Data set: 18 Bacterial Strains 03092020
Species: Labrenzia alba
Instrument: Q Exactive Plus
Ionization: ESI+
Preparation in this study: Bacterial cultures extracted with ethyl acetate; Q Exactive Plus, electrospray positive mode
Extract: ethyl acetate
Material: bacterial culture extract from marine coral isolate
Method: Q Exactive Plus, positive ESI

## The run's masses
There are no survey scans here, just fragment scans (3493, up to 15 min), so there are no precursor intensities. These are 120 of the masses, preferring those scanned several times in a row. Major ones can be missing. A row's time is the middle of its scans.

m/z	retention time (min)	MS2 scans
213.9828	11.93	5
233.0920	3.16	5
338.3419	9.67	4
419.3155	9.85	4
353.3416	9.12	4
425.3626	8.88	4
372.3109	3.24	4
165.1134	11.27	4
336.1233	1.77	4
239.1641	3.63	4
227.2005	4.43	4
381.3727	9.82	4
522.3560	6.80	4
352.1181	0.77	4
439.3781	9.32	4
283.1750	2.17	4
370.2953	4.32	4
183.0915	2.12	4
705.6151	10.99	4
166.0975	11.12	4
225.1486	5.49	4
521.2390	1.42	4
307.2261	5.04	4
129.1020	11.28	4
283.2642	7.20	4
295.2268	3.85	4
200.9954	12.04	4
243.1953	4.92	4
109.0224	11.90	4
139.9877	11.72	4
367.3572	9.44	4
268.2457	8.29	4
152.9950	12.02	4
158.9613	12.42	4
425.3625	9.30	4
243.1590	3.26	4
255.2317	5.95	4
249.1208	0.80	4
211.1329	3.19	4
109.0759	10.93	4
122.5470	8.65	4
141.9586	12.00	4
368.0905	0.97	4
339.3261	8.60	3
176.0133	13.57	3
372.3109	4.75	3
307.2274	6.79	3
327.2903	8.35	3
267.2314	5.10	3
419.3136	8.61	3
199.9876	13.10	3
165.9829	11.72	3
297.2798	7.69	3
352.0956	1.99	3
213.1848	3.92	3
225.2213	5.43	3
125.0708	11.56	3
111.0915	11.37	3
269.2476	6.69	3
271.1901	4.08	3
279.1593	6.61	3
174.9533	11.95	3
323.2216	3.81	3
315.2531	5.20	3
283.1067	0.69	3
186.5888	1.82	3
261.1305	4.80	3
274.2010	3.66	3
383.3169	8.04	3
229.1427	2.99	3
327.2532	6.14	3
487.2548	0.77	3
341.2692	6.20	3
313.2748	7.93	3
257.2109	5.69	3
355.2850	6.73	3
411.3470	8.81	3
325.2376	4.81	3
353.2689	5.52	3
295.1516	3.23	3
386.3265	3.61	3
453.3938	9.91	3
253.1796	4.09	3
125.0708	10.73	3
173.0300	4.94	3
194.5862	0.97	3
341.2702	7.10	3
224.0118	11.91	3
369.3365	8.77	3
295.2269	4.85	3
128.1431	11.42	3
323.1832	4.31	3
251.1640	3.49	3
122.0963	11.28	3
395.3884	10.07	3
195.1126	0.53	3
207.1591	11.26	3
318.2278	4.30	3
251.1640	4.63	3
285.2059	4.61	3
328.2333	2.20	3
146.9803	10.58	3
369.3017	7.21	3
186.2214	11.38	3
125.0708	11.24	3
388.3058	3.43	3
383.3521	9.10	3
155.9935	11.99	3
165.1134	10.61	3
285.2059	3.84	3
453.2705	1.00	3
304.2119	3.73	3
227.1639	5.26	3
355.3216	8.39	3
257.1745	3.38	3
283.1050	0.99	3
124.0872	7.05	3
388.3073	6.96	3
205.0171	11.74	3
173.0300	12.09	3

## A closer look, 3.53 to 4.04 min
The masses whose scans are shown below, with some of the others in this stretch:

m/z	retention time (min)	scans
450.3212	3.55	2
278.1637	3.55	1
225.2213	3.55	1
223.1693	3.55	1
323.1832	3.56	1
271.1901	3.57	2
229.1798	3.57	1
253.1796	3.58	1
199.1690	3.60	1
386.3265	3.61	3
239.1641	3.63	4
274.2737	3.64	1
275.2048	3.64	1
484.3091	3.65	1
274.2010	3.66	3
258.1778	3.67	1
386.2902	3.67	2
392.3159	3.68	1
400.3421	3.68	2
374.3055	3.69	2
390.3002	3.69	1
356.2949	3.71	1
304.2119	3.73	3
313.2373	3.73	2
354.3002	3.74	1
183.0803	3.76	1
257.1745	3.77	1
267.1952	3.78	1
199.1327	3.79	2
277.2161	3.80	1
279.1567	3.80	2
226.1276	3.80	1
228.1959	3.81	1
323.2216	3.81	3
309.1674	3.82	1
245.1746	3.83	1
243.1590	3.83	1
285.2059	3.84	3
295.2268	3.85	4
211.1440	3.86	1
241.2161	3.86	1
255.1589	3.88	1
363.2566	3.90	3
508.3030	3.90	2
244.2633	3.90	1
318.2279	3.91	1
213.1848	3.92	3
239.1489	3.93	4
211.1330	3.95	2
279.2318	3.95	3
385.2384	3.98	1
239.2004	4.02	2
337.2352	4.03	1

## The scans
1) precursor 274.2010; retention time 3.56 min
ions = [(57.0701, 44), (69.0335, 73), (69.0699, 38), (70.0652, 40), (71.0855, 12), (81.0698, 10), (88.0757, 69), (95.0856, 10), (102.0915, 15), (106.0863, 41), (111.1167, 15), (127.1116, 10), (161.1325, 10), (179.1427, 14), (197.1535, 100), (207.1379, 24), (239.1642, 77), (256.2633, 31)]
The ion is C14H28NO4+. (p = 1.00).
Peaks:
  57.0701: C4H9+
  69.0335: C4H5O+
  69.0699: C5H9+
  71.0855: C5H11+
  81.0698: C6H9+
  95.0856: C7H11+
  111.1167: C8H15+
  127.1116: C8H15O+
  161.1325: C12H17+
  179.1427: C12H19O+
  197.1535: C12H21O2+ (C2H7NO2 lost)
  207.1379: C13H19O2+
  239.1642: C14H23O3+ (H2O + NH3 lost)

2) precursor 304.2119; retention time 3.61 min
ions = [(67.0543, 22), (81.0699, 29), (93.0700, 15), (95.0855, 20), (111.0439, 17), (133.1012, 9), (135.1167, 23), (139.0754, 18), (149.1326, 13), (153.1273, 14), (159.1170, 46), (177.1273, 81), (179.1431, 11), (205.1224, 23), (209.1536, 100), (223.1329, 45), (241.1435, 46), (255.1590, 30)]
Ion C15H30NO5+, likely [M+NH4]+ of C15H26O5; structure open. (p = 0.98).
Peaks:
  67.0543: C5H7+
  81.0699: C6H9+
  93.0700: C7H9+
  95.0855: C7H11+
  111.0439: C6H7O2+
  133.1012: C10H13+
  135.1167: C10H15+
  139.0754: C8H11O2+
  149.1326: C11H17+
  153.1273: C10H17O+
  159.1170: C12H15+
  177.1273: C12H17O+
  179.1431: C12H19O+
  205.1224: C13H17O2+
  209.1536: C13H21O2+
  223.1329: C13H19O3+
  241.1435: C13H21O4+
  255.1590: C14H23O4+

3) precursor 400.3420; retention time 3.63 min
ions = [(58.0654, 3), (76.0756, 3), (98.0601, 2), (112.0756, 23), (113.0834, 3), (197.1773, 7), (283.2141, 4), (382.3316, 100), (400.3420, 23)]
The ion is C23H46NO4+. (p = 0.99). Likely class: Fatty Acyls.
Peaks:
  112.0756: C6H10NO+
  382.3316: C23H44NO3+ (H2O lost)
  400.3420: C23H46NO4+ (precursor)

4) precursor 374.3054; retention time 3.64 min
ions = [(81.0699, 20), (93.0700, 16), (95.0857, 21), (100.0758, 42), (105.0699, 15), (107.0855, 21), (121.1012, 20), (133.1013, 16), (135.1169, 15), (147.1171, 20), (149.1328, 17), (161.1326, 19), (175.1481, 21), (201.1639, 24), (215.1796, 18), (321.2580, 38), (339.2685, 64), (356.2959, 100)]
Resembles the [M+H-H2O]+ spectrum of ChenoDeoxyCholic acid (CC(CCC(=O)O)C1CCC2C3C(O)CC4CC(O)CCC4(C)C3CCC12C, m/z 375.2894); the precursor differs by +HN -O. That gives C24H40NO2+. Most simply O replaced by NH (such as acid to amide), position undetermined. The formula is firmer than the structure.
Peaks:
  81.0699: C6H9+
  93.0700: C7H9+
  95.0857: C7H11+
  100.0758: C5H10NO+
  105.0699: C8H9+
  107.0855: C8H11+
  133.1013: C10H13+
  135.1169: C10H15+
  147.1171: C11H15+
  149.1328: C11H17+
  161.1326: C12H17+
  175.1481: C13H19+
  201.1639: C15H21+
  215.1796: C16H23+
  321.2580: C24H33+ (2 H2O + NH3 lost)
  339.2685: C24H35O+ (H2O + NH3 lost)
  356.2959: C24H38NO+ (H2O lost)

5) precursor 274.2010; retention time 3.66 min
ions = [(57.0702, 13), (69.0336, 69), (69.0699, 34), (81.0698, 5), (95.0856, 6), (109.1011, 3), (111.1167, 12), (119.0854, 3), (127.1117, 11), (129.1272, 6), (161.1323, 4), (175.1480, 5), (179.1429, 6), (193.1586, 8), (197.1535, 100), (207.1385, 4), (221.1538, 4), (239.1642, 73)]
The ion is C14H28NO4+. (p = 1.00).
Peaks:
  57.0702: C4H9+
  69.0336: C4H5O+
  69.0699: C5H9+
  81.0698: C6H9+
  95.0856: C7H11+
  111.1167: C8H15+
  127.1117: C8H15O+
  129.1272: C8H17O+
  175.1480: C13H19+
  179.1429: C12H19O+
  193.1586: C13H21O+
  197.1535: C12H21O2+ (C2H7NO2 lost)
  221.1538: C14H21O2+ (2 H2O + NH3 lost)
  239.1642: C14H23O3+ (H2O + NH3 lost)

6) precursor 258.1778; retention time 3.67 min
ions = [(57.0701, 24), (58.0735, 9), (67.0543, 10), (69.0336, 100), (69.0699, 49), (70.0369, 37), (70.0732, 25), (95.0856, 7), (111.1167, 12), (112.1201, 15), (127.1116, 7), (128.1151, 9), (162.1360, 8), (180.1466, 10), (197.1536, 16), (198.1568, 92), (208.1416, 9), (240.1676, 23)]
Tentative composition C14H25O4+. What was isolated is the M+1 isotope of that ion.

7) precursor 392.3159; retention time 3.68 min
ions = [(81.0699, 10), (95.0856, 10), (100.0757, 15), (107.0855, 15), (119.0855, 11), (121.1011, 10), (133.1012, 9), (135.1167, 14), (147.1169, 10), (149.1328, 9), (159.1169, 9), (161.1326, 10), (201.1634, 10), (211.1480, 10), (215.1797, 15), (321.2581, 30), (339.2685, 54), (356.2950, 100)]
The ion is C24H42NO3+. (p = 0.93). Likely class: Steroids and steroid derivatives.
Peaks:
  81.0699: C6H9+
  95.0856: C7H11+
  100.0757: C5H10NO+
  107.0855: C8H11+
  119.0855: C9H11+
  133.1012: C10H13+
  135.1167: C10H15+
  147.1169: C11H15+
  149.1328: C11H17+
  159.1169: C12H15+
  161.1326: C12H17+
  201.1634: C15H21+
  211.1480: C16H19+
  215.1797: C16H23+
  321.2581: C24H33+
  339.2685: C24H35O+ (2 H2O + NH3 lost)
  356.2950: C24H38NO+ (2 H2O lost)

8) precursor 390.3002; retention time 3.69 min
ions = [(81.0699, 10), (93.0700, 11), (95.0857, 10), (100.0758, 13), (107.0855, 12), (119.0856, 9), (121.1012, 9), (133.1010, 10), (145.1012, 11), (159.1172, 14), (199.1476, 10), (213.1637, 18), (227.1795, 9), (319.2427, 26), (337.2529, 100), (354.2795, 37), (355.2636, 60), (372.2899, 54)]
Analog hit: glycocholic acid | CC(CCC(O)=NCC(=O)O)C1CCC2C3C(O)CC4CC(O)CCC4(C)C3CC(O)C12C | [M+H-H2O]+ | delta -58.0055 | -C2H2O2. Ion formula C24H40NO3+. The link is tentative.
Peaks:
  81.0699: C6H9+
  93.0700: C7H9+
  95.0857: C7H11+
  100.0758: C5H10NO+
  107.0855: C8H11+
  119.0856: C9H11+
  133.1010: C10H13+
  145.1012: C11H13+
  159.1172: C12H15+
  199.1476: C15H19+
  213.1637: C16H21+
  227.1795: C17H23+
  319.2427: C24H31+
  337.2529: C24H33O+ (2 H2O + NH3 lost)
  354.2795: C24H36NO+ (2 H2O lost)
  355.2636: C24H35O2+ (H2O + NH3 lost)
  372.2899: C24H38NO2+ (H2O lost)

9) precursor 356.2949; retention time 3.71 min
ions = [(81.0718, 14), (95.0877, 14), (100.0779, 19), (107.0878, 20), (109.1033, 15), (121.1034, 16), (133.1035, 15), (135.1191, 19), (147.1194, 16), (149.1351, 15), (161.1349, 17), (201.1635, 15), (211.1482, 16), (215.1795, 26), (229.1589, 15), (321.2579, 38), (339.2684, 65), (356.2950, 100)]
Ion C24H38NO+, likely [M+H-2H2O]+ of C24H41NO3; structure open. (p = 0.74). Likely class: Steroids and steroid derivatives. This scan alone may not settle the call.
Peaks:
  201.1635: C15H21+
  211.1482: C16H19+
  215.1795: C16H23+
  229.1589: C16H21O+
  321.2579: C24H33+ (H2O + NH3 lost)
  339.2684: C24H35O+ (NH3 lost)
  356.2950: C24H38NO+ (precursor)
Candidates, with the chance of each:
  CC(CCC(N)=O)C1CCC2C3C(O)CC4CC(O)CCC4(C)C3CCC12C as [M+H-2H2O]+, p=0.13
  CC(CCC(N)=O)C1CCC2C3CC(O)C4CC(O)CCC4(C)C3CCC12C as [M+H-2H2O]+ (in silico), p=0.09
  CC(CCC(N)=O)C1CCC2C3=CCC4CC(O)CCC4(C)C3CCC21C as [M+H-H2O]+, p=0.08
  other, p=0.70

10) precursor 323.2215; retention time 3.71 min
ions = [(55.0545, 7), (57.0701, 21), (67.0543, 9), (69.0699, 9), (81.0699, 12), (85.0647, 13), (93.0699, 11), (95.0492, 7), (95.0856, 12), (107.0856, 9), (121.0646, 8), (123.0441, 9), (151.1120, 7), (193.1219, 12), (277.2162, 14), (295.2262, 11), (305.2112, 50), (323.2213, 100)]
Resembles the [M+H-2H2O]+ spectrum of FA 18:2;O3 (m/z 293.2111); the precursor differs by +CH2O. That gives C19H31O4+. The scaffold is a hypothesis.
Peaks:
  55.0545: C4H7+
  67.0543: C5H7+
  69.0699: C5H9+
  81.0699: C6H9+
  85.0647: C5H9O+
  93.0699: C7H9+
  95.0492: C6H7O+
  95.0856: C7H11+
  107.0856: C8H11+
  121.0646: C8H9O+
  151.1120: C10H15O+
  193.1219: C12H17O2+
  277.2162: C18H29O2+ (CH2O2 lost)
  305.2112: C19H29O3+ (H2O lost)
  323.2213: C19H31O4+ (precursor)

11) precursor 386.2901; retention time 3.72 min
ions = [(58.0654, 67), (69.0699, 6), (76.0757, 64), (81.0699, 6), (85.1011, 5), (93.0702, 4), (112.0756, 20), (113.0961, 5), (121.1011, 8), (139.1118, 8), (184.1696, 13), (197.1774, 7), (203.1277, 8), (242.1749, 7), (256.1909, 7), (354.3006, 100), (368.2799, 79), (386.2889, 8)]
Ion C21H40NO5+, likely [M+H]+ of C21H39NO5; structure open. (p = 0.85). Likely class: Fatty Acyls.
Peaks:
  58.0654: C3H8N+
  69.0699: C5H9+
  76.0757: C3H10NO+
  81.0699: C6H9+
  85.1011: C6H13+
  93.0702: C7H9+
  112.0756: C6H10NO+
  113.0961: C7H13O+
  139.1118: C9H15O+
  184.1696: C11H22NO+
  203.1277: C10H19O4+
  242.1749: C13H24NO3+
  256.1909: C14H26NO3+
  368.2799: C21H38NO4+ (H2O lost)
  386.2889: C21H40NO5+ (precursor)

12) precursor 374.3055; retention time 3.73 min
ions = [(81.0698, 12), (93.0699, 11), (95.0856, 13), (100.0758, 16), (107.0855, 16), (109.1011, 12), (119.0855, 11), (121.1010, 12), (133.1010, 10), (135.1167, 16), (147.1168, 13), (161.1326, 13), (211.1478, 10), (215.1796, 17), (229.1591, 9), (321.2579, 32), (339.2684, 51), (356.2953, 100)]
Comes out with scan 9, and the two masses fit one molecule, C24H41NO3, as [M+H-2H2O]+ there and [M+H-H2O]+ here. So this ion is probably C24H40NO2+.
Peaks:
  81.0698: C6H9+
  93.0699: C7H9+
  95.0856: C7H11+
  100.0758: C5H10NO+
  107.0855: C8H11+
  109.1011: C8H13+
  119.0855: C9H11+
  133.1010: C10H13+
  135.1167: C10H15+
  147.1168: C11H15+
  161.1326: C12H17+
  215.1796: C16H23+
  229.1591: C16H21O+
  321.2579: C24H33+ (2 H2O + NH3 lost)
  339.2684: C24H35O+ (H2O + NH3 lost)
  356.2953: C24H38NO+ (H2O lost)

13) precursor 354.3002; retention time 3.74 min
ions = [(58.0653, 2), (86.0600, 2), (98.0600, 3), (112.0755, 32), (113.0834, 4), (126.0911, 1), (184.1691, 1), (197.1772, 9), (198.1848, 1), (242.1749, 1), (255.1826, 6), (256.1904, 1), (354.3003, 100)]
The ion is C21H40NO3+. (p = 0.98).
Peaks:
  58.0653: C3H8N+
  86.0600: C4H8NO+
  98.0600: C5H8NO+
  112.0755: C6H10NO+
  354.3003: C21H40NO3+ (precursor)

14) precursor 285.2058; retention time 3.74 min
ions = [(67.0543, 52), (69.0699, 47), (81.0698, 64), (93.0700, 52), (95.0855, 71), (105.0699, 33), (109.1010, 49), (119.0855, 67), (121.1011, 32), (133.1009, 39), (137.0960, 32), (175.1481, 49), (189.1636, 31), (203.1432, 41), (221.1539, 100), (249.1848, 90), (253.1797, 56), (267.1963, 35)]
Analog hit: Acaranoic acid | CCCCCCCCCCC1CC(C(=O)O)C(C)C(=O)O1 | [M+H]+ | delta -14.0157 | -CH2. So [M+H]+ of C16H28O4. The scaffold is a hypothesis.
Peaks:
  67.0543: C5H7+
  69.0699: C5H9+
  81.0698: C6H9+
  93.0700: C7H9+
  95.0855: C7H11+
  105.0699: C8H9+
  109.1010: C8H13+
  119.0855: C9H11+
  133.1009: C10H13+
  137.0960: C9H13O+
  175.1481: C13H19+
  189.1636: C14H21+
  249.1848: C16H25O2+ (2 H2O lost)
  267.1963: C16H27O3+ (H2O lost)

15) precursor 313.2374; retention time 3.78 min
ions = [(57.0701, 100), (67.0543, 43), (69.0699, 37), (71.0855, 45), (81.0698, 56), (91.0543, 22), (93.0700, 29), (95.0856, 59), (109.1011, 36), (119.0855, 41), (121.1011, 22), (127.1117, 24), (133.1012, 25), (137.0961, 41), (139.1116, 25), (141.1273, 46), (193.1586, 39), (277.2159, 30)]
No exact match. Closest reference: FA 18:3;O ([M+H]+ 295.2268), shifted by +18.0106 (+H2O). Ion formula C18H33O4+. The link is tentative.
Peaks:
  57.0701: C4H9+
  67.0543: C5H7+
  69.0699: C5H9+
  71.0855: C5H11+
  81.0698: C6H9+
  91.0543: C7H7+
  93.0700: C7H9+
  95.0856: C7H11+
  109.1011: C8H13+
  119.0855: C9H11+
  127.1117: C8H15O+
  133.1012: C10H13+
  137.0961: C9H13O+
  139.1116: C9H15O+
  141.1273: C9H17O+
  277.2159: C18H29O2+ (2 H2O lost)

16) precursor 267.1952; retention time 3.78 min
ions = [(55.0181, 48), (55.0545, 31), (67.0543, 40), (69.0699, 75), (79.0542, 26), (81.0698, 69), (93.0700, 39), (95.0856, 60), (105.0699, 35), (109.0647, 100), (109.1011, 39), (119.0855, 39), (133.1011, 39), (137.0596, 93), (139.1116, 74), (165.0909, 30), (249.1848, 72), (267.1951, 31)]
Elutes with scan 14, and together they fit one molecule, C16H28O4, as [M+H]+ there and [M+H-H2O]+ here. The ion is then C16H27O3+.
Peaks:
  55.0181: C3H3O+
  55.0545: C4H7+
  67.0543: C5H7+
  69.0699: C5H9+
  79.0542: C6H7+
  81.0698: C6H9+
  93.0700: C7H9+
  95.0856: C7H11+
  105.0699: C8H9+
  109.0647: C7H9O+
  109.1011: C8H13+
  119.0855: C9H11+
  133.1011: C10H13+
  137.0596: C8H9O2+
  139.1116: C9H15O+
  165.0909: C10H13O2+
  249.1848: C16H25O2+ (H2O lost)
  267.1951: C16H27O3+ (precursor)

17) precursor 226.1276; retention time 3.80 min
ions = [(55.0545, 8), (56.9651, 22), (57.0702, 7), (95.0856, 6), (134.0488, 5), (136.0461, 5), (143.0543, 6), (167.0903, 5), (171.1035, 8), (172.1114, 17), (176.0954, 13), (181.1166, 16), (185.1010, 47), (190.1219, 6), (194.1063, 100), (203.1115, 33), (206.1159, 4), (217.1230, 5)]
Low-mass fragments fit 95.0856 C7H11+, 57.0702 C4H9+, 55.0545 C4H7+.

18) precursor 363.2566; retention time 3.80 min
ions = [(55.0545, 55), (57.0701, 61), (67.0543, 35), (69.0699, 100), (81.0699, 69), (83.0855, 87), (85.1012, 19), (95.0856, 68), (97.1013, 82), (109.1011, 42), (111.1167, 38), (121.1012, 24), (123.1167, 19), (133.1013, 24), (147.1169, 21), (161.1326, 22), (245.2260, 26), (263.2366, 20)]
Low-mass fragments fit 161.1326 C12H17+, 147.1169 C11H15+, 133.1013 C10H13+, 123.1167 C9H15+, 111.1167 C8H15+, 109.1011 C8H13+, 97.1013 C7H13+, 95.0856 C7H11+, 85.1012 C6H13+, 83.0855 C6H11+, 81.0699 C6H9+, 69.0699 C5H9+, 67.0543 C5H7+, 57.0701 C4H9+, 55.0545 C4H7+. Candidate ion formulas, none certain: C19H39O4S+, score 0.45.

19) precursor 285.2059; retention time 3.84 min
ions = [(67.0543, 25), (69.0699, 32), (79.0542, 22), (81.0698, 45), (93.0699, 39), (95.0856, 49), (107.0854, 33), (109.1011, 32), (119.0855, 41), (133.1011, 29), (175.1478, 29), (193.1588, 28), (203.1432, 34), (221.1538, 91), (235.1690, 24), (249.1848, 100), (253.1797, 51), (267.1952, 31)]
Ion C16H29O4+, likely [M+H]+ of C16H28O4; structure open. (p = 0.82).
Peaks:
  67.0543: C5H7+
  69.0699: C5H9+
  79.0542: C6H7+
  81.0698: C6H9+
  93.0699: C7H9+
  95.0856: C7H11+
  107.0854: C8H11+
  109.1011: C8H13+
  119.0855: C9H11+
  133.1011: C10H13+
  175.1478: C13H19+
  193.1588: C13H21O+ (C3H8O3 lost)
  203.1432: C14H19O+
  221.1538: C14H21O2+
  235.1690: C15H23O2+
  249.1848: C16H25O2+ (2 H2O lost)
  253.1797: C15H25O3+ (CH4O lost)
  267.1952: C16H27O3+ (H2O lost)
Candidates for C16H28O4 [M+H]+, with the chance of each:
  dimethyl tetradec-2-enedioate, COC(=O)C=CCCCCCCCCCCC(=O)OC, p=0.08
  other, p=0.92

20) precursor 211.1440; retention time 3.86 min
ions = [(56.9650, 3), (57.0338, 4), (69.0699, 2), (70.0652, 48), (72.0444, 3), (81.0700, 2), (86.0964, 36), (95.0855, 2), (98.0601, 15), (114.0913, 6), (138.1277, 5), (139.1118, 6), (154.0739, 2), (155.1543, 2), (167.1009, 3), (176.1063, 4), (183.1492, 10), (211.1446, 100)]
Level 3: C11H18N2O2 | [M+H]+ | Cyclo(proline-leucine) or isomer | C1(CC(C)C)NC(=O)C2CCCN2C1=O. (Organic acids and derivatives / Carboxylic acids and derivatives).
Peaks:
  70.0652: C4H8N+
  72.0444: C3H6NO+
  86.0964: C5H12N+
  98.0601: C5H8NO+
  114.0913: C6H12NO+ (C5H7NO lost)
  138.1277: C9H16N+ (C2H3NO2 lost)
  155.1543: C9H19N2+ (C2O2 lost)
  183.1492: C10H19N2O+ (CO lost)
  211.1446: C11H19N2O2+ (precursor)

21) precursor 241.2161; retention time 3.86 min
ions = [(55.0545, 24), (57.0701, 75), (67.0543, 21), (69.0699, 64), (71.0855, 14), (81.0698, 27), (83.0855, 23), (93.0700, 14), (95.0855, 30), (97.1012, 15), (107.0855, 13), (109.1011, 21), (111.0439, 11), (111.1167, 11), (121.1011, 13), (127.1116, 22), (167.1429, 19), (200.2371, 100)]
The ion is C15H29O2+. (p = 0.99).
Peaks:
  55.0545: C4H7+
  57.0701: C4H9+
  67.0543: C5H7+
  69.0699: C5H9+
  71.0855: C5H11+
  81.0698: C6H9+
  83.0855: C6H11+
  93.0700: C7H9+
  95.0855: C7H11+
  97.1012: C7H13+
  107.0855: C8H11+
  109.1011: C8H13+
  111.1167: C8H15+
  127.1116: C8H15O+
  167.1429: C11H19O+ (C4H10O lost)

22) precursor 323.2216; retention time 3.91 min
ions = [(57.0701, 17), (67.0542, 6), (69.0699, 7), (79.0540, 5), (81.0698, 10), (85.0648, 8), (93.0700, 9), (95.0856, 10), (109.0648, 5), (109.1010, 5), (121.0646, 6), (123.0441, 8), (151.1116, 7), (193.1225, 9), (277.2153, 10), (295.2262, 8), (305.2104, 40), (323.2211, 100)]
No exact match. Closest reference: FA 18:2;O3 ([M+H-2H2O]+ 293.2111), shifted by +30.0106 (+CH2O). Ion formula C19H31O4+. The link is tentative.
Peaks:
  67.0542: C5H7+
  69.0699: C5H9+
  79.0540: C6H7+
  81.0698: C6H9+
  85.0648: C5H9O+
  93.0700: C7H9+
  95.0856: C7H11+
  109.0648: C7H9O+
  109.1010: C8H13+
  121.0646: C8H9O+
  151.1116: C10H15O+
  193.1225: C12H17O2+
  277.2153: C18H29O2+ (CH2O2 lost)
  305.2104: C19H29O3+ (H2O lost)
  323.2211: C19H31O4+ (precursor)

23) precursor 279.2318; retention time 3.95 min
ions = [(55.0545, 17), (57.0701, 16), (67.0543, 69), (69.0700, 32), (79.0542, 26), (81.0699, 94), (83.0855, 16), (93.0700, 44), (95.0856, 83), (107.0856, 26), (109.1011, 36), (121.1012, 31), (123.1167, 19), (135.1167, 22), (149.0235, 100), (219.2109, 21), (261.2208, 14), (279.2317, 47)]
The ion is C18H31O2+. (p = 1.00). Likely class: Fatty Acyls.
Peaks:
  55.0545: C4H7+
  57.0701: C4H9+
  67.0543: C5H7+
  69.0700: C5H9+
  79.0542: C6H7+
  81.0699: C6H9+
  83.0855: C6H11+
  93.0700: C7H9+
  95.0856: C7H11+
  107.0856: C8H11+
  109.1011: C8H13+
  123.1167: C9H15+
  135.1167: C10H15+
  219.2109: C16H27+ (C2H4O2 lost)
  261.2208: C18H29O+ (H2O lost)
  279.2317: C18H31O2+ (precursor)

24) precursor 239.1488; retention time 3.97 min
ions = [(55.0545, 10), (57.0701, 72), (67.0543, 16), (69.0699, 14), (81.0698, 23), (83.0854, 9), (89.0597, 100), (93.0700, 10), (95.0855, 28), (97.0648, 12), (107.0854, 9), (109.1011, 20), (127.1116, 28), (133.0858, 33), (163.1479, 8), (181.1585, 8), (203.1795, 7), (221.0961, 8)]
The ion is C10H23O6+. (p = 0.98).
Peaks:
  55.0545: C4H7+
  57.0701: C4H9+
  67.0543: C5H7+
  69.0699: C5H9+
  81.0698: C6H9+
  83.0854: C6H11+
  89.0597: C4H9O2+
  93.0700: C7H9+
  95.0855: C7H11+
  97.0648: C6H9O+
  107.0854: C8H11+
  109.1011: C8H13+
  127.1116: C8H15O+
  133.0858: C6H13O3+

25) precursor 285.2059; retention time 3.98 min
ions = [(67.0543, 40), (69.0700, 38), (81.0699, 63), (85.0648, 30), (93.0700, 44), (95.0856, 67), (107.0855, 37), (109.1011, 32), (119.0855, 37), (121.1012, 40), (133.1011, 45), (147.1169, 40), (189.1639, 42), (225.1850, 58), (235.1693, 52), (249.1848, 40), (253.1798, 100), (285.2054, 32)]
Ion C16H29O4+, likely [M+H]+ of C16H28O4; structure open. (p = 0.91).
Peaks:
  67.0543: C5H7+
  69.0700: C5H9+
  81.0699: C6H9+
  85.0648: C5H9O+
  93.0700: C7H9+
  95.0856: C7H11+
  107.0855: C8H11+
  109.1011: C8H13+
  119.0855: C9H11+
  133.1011: C10H13+
  147.1169: C11H15+
  189.1639: C14H21+
  225.1850: C14H25O2+ (C2H4O2 lost)
  235.1693: C15H23O2+
  249.1848: C16H25O2+ (2 H2O lost)
  253.1798: C15H25O3+ (CH4O lost)
  285.2054: C16H29O4+ (precursor)

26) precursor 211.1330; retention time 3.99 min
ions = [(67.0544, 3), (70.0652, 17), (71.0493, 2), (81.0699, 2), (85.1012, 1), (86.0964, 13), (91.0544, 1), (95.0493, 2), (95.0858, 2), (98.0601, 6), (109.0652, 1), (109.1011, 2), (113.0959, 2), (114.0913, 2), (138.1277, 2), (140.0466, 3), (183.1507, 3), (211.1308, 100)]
Low-mass fragments fit 138.1277 C9H16N+, 109.1011 C8H13+, 109.0652 C7H9O+, 95.0858 C7H11+, 95.0493 C6H7O+, 91.0544 C7H7+, 86.0964 C5H12N+, 85.1012 C6H13+, 81.0699 C6H9+, 71.0493 C4H7O+, 67.0544 C5H7+. Often a marker: 86.0964 (leucine or isoleucine immonium); isomers are possible.

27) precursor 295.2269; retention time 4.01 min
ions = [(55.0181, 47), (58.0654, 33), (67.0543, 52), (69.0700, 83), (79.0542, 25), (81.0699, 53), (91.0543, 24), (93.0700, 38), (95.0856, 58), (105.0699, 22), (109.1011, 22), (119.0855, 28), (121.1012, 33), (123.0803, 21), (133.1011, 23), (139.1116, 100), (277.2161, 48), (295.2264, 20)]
The ion is C18H31O3+. (p = 1.00).
Peaks:
  55.0181: C3H3O+
  67.0543: C5H7+
  69.0700: C5H9+
  79.0542: C6H7+
  81.0699: C6H9+
  91.0543: C7H7+
  93.0700: C7H9+
  95.0856: C7H11+
  105.0699: C8H9+
  109.1011: C8H13+
  119.0855: C9H11+
  123.0803: C8H11O+
  133.1011: C10H13+
  139.1116: C9H15O+
  277.2161: C18H29O2+ (H2O lost)
  295.2264: C18H31O3+ (precursor)

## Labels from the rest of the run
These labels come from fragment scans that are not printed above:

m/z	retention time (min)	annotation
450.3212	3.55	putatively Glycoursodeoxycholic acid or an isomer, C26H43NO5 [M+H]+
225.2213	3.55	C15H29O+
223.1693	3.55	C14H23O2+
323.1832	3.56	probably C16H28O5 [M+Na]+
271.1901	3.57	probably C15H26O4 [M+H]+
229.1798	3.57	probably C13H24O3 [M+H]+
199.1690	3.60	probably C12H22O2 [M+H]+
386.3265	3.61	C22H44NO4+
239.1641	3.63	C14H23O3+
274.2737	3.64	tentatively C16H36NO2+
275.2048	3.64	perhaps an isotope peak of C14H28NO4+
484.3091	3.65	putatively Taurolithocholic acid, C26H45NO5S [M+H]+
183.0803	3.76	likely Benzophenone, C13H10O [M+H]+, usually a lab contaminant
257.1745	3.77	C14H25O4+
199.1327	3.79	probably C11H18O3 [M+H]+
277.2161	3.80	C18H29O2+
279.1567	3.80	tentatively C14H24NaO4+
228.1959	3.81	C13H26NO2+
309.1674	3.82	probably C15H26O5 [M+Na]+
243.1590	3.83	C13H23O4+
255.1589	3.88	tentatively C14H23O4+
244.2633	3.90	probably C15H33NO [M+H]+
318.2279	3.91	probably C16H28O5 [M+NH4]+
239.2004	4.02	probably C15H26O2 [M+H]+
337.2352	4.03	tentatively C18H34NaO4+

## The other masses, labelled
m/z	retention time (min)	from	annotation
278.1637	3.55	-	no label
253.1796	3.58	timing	probably [M+H-H2O]+ of the molecule that gives 271.1901 (C15H26O4)
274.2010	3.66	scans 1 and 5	C14H28NO4+
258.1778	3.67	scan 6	perhaps an isotope peak of C14H25O4+
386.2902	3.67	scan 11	probably C21H39NO5 [M+H]+
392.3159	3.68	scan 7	C24H42NO3+
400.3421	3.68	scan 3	C23H46NO4+
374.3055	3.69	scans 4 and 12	C24H40NO2+
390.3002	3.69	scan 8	C24H40NO3+
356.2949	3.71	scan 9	probably C24H41NO3 [M+H-2H2O]+
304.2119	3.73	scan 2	probably C15H26O5 [M+NH4]+
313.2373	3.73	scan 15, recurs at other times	C18H33O4+ (perhaps background, or a peak's tail)
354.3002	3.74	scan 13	C21H40NO3+
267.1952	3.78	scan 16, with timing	probably [M+H-H2O]+ of the molecule that gives 285.2059 (C16H28O4)
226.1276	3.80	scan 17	no label
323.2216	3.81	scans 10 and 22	C19H31O4+
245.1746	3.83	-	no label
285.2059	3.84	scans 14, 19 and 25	probably C16H28O4 [M+H]+
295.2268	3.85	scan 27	C18H31O3+
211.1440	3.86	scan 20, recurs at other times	tentatively Cyclo(proline-leucine) or an isomer, C11H18N2O2 [M+H]+ (perhaps background, or a peak's tail)
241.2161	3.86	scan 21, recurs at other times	C15H29O2+ (perhaps background, or a peak's tail)
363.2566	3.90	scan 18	no label
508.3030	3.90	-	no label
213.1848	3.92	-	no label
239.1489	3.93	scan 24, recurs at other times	C10H23O6+ (perhaps background, or a peak's tail)
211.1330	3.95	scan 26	no label
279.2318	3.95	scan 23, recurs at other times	C18H31O2+ (perhaps background, or a peak's tail)
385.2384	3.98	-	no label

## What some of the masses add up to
- At 3.57 min, 2 masses probably come from one molecule, C15H26O4: 271.1901 [M+H]+ and 253.1796 [M+H-H2O]+.
- At 3.84 min, 2 masses probably come from one molecule, C16H28O4: 285.2059 [M+H]+ and 267.1952 [M+H-H2O]+.